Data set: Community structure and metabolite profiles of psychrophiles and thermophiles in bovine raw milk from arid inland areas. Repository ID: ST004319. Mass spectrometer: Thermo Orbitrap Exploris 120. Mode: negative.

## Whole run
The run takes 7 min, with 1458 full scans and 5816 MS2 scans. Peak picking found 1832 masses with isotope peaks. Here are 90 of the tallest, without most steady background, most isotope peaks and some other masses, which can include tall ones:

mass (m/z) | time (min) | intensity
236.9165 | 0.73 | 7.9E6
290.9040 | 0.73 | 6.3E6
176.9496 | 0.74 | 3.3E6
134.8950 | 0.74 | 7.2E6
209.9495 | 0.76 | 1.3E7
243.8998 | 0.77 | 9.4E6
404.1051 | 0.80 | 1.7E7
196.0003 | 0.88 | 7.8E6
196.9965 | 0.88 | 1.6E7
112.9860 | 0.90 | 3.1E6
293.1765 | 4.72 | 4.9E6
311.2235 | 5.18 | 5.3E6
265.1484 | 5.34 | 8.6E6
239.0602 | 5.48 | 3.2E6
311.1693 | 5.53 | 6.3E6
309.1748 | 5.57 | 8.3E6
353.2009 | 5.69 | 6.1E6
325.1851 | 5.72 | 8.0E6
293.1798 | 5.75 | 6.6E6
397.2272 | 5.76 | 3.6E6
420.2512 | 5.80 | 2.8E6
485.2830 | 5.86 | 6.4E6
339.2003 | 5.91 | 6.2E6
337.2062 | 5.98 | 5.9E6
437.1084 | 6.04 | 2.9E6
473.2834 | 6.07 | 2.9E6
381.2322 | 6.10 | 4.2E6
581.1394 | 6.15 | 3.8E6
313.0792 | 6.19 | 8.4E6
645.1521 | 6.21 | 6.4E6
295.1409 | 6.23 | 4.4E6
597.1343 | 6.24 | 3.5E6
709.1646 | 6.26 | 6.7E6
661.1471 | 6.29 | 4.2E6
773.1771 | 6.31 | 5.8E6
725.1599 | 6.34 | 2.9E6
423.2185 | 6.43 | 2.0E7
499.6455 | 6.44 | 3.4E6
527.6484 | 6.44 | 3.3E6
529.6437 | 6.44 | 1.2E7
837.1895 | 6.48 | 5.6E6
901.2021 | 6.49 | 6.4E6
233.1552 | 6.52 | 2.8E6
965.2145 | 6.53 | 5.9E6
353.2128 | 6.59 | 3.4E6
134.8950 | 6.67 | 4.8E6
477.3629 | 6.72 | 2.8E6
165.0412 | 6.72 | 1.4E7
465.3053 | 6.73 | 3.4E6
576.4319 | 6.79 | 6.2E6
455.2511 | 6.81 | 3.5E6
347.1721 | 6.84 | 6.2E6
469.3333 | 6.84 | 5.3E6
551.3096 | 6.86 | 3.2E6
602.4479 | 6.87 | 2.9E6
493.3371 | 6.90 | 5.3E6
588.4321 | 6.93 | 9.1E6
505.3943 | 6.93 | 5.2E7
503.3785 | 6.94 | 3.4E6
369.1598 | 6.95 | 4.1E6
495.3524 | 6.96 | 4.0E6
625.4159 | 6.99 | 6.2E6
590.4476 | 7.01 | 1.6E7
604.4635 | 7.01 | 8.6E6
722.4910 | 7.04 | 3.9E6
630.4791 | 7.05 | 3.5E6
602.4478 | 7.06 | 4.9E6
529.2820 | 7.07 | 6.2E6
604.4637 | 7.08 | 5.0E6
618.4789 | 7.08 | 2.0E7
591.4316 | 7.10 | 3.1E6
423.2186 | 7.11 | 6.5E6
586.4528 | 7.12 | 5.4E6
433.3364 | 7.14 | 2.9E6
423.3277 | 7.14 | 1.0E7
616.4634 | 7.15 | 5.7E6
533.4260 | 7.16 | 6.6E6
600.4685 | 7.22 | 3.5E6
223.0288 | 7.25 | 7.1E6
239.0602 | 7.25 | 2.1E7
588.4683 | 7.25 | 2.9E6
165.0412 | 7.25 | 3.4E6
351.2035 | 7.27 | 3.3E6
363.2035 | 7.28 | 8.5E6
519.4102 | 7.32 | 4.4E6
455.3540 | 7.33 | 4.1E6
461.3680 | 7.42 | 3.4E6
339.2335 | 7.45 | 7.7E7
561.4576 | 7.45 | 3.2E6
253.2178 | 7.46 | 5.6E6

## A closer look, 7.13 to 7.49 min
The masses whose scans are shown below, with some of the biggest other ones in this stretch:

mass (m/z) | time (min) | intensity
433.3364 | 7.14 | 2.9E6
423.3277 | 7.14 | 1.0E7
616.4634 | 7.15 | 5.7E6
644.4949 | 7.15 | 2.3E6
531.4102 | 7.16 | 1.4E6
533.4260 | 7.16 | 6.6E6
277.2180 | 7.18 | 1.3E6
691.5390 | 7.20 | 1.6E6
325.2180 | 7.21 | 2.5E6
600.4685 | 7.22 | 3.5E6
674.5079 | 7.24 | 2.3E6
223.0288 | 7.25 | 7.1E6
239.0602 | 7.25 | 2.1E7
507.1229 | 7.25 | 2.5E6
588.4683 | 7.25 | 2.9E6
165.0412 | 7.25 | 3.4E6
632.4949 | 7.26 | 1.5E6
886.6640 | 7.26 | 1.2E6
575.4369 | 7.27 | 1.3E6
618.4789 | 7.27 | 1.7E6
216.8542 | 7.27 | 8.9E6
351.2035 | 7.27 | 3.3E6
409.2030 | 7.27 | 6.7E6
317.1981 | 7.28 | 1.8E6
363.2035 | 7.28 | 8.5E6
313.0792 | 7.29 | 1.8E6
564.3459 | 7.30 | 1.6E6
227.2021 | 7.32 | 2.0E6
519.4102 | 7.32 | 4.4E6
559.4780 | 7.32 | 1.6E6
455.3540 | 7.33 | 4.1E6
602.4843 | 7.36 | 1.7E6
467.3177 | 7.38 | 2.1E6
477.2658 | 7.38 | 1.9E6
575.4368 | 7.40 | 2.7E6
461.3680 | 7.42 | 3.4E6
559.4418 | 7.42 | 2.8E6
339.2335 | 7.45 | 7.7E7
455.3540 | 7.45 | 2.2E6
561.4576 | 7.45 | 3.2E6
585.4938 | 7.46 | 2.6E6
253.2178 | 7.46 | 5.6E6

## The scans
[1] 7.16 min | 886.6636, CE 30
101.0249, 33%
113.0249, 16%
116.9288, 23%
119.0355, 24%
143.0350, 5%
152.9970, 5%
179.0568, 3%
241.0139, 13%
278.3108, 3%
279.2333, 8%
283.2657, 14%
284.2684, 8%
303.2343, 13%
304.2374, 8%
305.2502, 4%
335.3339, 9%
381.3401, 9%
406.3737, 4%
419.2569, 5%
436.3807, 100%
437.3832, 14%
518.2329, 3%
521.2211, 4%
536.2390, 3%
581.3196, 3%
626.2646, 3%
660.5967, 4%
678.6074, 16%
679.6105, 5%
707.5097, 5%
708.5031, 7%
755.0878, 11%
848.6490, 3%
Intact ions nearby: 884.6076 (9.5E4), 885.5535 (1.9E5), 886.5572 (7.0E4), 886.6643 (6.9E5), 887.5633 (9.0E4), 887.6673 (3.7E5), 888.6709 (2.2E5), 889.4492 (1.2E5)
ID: The ion is C49H92NO12-. Class: Sphingolipids.
Fragment ions:
678.6074: C42H80NO5-
660.5967: C42H78NO4-
436.3807: C27H50NO3-
381.3401: C24H45O3-
335.3339: C23H43O-
303.2343: C20H31O2-
283.2657: C18H35O2-
279.2333: C18H31O2-
143.0350: C6H7O4-
119.0355: C4H7O4-
113.0249: C5H5O3-
101.0249: C4H5O3-

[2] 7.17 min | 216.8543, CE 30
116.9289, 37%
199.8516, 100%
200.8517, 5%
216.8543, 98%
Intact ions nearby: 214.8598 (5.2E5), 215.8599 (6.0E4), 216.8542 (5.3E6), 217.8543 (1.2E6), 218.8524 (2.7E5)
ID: Reads as inorganic or metal-containing ion.

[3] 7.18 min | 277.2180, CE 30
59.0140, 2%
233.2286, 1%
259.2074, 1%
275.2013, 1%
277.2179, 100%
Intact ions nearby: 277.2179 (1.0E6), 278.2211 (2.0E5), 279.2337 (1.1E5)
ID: The ion is C18H29O2-. Class: Fatty Acyls. Possibly formed in the source.
Fragment ions:
277.2179: C18H29O2- (precursor)
259.2074: C18H27O- loss of H2O
233.2286: C17H29- loss of CO2
59.0140: C2H3O2-

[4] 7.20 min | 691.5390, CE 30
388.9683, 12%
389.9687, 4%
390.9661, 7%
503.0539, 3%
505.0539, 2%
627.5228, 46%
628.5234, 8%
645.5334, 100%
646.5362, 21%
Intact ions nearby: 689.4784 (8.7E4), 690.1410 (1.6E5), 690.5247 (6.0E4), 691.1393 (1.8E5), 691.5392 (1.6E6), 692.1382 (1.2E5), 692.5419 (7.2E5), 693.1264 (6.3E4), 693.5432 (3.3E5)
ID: Reads as inorganic or metal-containing ion.

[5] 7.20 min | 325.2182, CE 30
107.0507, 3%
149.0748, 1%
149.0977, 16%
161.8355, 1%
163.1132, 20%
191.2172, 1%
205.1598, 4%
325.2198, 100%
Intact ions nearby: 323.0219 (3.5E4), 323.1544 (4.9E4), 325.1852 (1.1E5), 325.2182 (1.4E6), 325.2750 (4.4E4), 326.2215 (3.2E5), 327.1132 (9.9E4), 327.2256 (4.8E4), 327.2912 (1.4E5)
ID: Likely formula C22H30O2 ([M-H]-, ion C22H29O2-). Class: Benzene and substituted derivatives.
Fragment ions:
325.2198: C22H29O2- (precursor)
205.1598: C14H21O-
163.1132: C11H15O-
149.0977: C10H13O-
107.0507: C7H7O-
Structure candidates for C22H30O2 [M-H]-, most likely first:
Cc1cc(Cc2cc(C)cc(C(C)(C)C)c2O)c(O)c(C(C)C)c1 0.15
2,4-ditert-butyl-6-[(2-hydroxy-5-methylphenyl)methyl]phenol, Cc1ccc(O)c(Cc2cc(C(C)(C)C)cc(C(C)(C)C)c2O)c1 0.06
2,6-ditert-butyl-4-[(2-hydroxy-5-methylphenyl)methyl]phenol, Cc1ccc(O)c(Cc2cc(C(C)(C)C)c(O)c(C(C)(C)C)c2)c1 0.03
not listed 0.76

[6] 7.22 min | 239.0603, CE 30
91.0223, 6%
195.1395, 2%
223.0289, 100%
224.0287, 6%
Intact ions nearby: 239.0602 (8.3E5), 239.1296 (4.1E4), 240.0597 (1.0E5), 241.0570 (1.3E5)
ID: Candidate ion formulas, none certain: C8H15O6S-, score 0.72. The first would be C8H16O6S as [M-H]-. Under C8H15O6S-: fragments: 223.0289 C7H11O6S-, 91.0223 C3H7OS-. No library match.

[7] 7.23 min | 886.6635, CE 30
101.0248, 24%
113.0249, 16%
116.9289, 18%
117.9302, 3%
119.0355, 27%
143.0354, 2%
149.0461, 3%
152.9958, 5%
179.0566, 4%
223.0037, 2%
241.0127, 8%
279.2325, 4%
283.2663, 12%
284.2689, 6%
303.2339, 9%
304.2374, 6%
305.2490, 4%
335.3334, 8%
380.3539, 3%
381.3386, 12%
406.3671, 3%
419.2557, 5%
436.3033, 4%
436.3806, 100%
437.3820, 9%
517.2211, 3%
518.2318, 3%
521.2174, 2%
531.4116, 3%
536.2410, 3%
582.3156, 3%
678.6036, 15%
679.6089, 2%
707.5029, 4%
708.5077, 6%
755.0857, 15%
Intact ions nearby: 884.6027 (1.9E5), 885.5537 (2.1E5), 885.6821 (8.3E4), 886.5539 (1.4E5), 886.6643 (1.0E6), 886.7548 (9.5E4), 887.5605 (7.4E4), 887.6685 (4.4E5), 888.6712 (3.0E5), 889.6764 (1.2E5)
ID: The ion is C49H92NO12-. Class: Sphingolipids.
Fragment ions:
678.6036: C42H80NO5-
436.3806: C27H50NO3-
381.3386: C24H45O3-
335.3334: C23H43O-
303.2339: C20H31O2-
283.2663: C18H35O2-
119.0355: C4H7O4-
113.0249: C5H5O3-
101.0248: C4H5O3-

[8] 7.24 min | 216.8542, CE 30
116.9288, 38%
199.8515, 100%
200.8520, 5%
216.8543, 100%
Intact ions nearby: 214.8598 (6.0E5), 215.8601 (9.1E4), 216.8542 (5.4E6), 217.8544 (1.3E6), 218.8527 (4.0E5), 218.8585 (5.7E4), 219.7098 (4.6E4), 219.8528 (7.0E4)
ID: Reads as inorganic or metal-containing ion.

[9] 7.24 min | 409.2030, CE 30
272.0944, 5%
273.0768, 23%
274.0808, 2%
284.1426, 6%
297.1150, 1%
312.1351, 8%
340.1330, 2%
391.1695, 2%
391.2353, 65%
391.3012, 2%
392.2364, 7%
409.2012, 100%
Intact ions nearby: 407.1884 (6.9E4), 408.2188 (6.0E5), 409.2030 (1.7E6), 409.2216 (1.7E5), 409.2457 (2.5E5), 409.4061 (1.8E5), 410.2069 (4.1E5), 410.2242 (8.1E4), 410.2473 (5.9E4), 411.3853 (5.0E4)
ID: Ion formula probably C25H29O5-.

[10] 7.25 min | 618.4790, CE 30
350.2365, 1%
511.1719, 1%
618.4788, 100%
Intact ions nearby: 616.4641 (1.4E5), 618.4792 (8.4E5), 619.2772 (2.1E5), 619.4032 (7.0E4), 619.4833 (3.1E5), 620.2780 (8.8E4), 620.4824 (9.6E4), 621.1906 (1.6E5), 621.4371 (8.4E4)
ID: The ion is C34H68NO6S-. This scan alone may not settle the call.

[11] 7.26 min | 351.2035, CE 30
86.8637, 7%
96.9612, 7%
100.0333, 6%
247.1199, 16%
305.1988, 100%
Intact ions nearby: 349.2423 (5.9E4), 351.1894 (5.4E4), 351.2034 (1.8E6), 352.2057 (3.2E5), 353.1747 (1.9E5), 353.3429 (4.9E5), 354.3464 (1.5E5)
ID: The ion is C16H31O8-. This scan alone may not settle the call.
Fragment ions:
305.1988: C15H29O6- loss of CH2O2
247.1199: C11H19O6-

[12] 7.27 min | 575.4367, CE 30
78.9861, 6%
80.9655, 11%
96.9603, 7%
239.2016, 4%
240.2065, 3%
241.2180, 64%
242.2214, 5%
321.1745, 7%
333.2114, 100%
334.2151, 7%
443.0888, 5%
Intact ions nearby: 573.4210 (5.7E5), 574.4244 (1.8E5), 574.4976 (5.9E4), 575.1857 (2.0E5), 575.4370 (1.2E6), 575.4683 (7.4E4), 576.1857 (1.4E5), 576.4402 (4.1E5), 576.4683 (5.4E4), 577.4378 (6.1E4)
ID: Candidate ion formulas, none certain: C32H63O6S-, score 0.44. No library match.

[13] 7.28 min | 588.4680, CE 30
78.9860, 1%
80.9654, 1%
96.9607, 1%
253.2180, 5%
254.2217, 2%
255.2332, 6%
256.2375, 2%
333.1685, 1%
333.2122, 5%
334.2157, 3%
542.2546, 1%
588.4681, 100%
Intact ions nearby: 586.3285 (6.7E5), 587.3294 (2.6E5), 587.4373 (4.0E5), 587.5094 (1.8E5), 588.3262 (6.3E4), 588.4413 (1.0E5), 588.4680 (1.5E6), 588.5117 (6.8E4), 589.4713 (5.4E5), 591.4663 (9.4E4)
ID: Candidate ion formulas, none certain: C33H66NO5S-, score 0.10. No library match.

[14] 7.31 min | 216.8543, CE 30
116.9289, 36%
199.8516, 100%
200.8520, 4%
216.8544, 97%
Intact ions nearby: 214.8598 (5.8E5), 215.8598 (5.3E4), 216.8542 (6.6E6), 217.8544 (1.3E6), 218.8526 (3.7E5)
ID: Reads as inorganic or metal-containing ion.

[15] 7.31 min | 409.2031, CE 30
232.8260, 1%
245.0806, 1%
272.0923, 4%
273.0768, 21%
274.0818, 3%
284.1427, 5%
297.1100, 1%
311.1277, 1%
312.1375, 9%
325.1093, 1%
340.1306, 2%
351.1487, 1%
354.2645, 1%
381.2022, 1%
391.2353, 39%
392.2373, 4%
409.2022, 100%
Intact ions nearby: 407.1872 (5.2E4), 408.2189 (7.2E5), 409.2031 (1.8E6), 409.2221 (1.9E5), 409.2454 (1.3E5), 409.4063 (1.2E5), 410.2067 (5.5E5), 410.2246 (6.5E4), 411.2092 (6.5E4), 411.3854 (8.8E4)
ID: Ion formula probably C25H29O5-.

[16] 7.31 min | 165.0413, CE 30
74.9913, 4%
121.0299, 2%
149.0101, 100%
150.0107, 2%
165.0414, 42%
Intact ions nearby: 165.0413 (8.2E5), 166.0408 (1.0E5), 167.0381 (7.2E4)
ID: Candidate ion formulas, none certain: C6H13OS2-, score 0.47. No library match.

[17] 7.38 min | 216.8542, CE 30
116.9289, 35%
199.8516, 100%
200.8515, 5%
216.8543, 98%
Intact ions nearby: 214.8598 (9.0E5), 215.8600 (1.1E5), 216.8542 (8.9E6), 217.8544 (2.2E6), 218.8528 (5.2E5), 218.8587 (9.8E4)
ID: Reads as inorganic or metal-containing ion.

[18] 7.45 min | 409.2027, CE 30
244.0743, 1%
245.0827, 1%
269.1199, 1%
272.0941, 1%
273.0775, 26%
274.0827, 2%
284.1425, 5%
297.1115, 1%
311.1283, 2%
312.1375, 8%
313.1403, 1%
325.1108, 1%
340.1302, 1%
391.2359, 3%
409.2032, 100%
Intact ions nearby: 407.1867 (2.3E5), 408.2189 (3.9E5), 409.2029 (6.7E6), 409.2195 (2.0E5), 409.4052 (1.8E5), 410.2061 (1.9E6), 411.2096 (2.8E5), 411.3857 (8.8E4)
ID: Likely formula C25H30O5 ([M-H]-, ion C25H29O5-).
Fragment ions:
409.2032: C25H29O5- (precursor)
312.1375: C19H20O4-•
311.1283: C19H19O4- loss of C6H10O
284.1425: C18H20O3-•
273.0775: C15H13O5-
Structure candidates for C25H30O5 [M-H]-, most likely first:
CC(C)=CCC1C(C)=CCC2(C)C(=O)c3c(c(C=O)c(O)c(O)c3C(C)C)C(=O)C12 0.15
Heliocide H4, CC(C)=CCC1C(C)=CCC2C(=O)c3c(C=O)c(O)c(O)c(C(C)C)c3C(=O)C21C 0.09
CC(C)=CCCC1=CCC2(C)C(=O)c3c(c(C=O)c(O)c(O)c3C(C)C)C(=O)C2C1 0.09
CC(C)=CCCC1=CCC2C(=O)c3c(C=O)c(O)c(O)c(C(C)C)c3C(=O)C2(C)C1 0.09
not listed 0.58

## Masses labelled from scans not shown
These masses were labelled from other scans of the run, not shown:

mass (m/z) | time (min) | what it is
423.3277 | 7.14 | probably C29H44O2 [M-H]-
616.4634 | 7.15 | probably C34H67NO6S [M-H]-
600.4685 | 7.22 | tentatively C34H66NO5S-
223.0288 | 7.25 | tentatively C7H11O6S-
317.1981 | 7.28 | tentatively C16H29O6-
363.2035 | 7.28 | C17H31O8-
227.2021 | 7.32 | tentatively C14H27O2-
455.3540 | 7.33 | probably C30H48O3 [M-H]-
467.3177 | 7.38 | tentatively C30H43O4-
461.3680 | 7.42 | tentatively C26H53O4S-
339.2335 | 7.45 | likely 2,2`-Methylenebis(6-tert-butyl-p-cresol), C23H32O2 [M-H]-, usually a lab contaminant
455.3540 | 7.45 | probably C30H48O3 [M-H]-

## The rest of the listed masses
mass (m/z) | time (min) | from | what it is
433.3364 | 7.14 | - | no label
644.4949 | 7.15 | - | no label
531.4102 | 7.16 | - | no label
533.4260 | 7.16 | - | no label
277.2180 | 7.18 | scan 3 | C18H29O2-
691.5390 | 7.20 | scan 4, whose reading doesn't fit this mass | no label
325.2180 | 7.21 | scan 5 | probably C22H30O2 [M-H]-
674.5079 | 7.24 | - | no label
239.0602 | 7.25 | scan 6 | no label
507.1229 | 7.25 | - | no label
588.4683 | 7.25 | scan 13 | no label
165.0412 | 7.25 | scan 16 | no label
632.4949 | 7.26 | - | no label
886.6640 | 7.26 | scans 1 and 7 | C49H92NO12-
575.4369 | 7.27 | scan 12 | no label
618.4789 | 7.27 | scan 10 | probably C34H68NO6S-
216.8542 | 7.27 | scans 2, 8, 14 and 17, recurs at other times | probably an inorganic or metal-containing ion (perhaps background, or a peak's tail)
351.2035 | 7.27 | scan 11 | probably C16H31O8-
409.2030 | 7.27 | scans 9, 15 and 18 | probably C25H30O5 [M-H]-
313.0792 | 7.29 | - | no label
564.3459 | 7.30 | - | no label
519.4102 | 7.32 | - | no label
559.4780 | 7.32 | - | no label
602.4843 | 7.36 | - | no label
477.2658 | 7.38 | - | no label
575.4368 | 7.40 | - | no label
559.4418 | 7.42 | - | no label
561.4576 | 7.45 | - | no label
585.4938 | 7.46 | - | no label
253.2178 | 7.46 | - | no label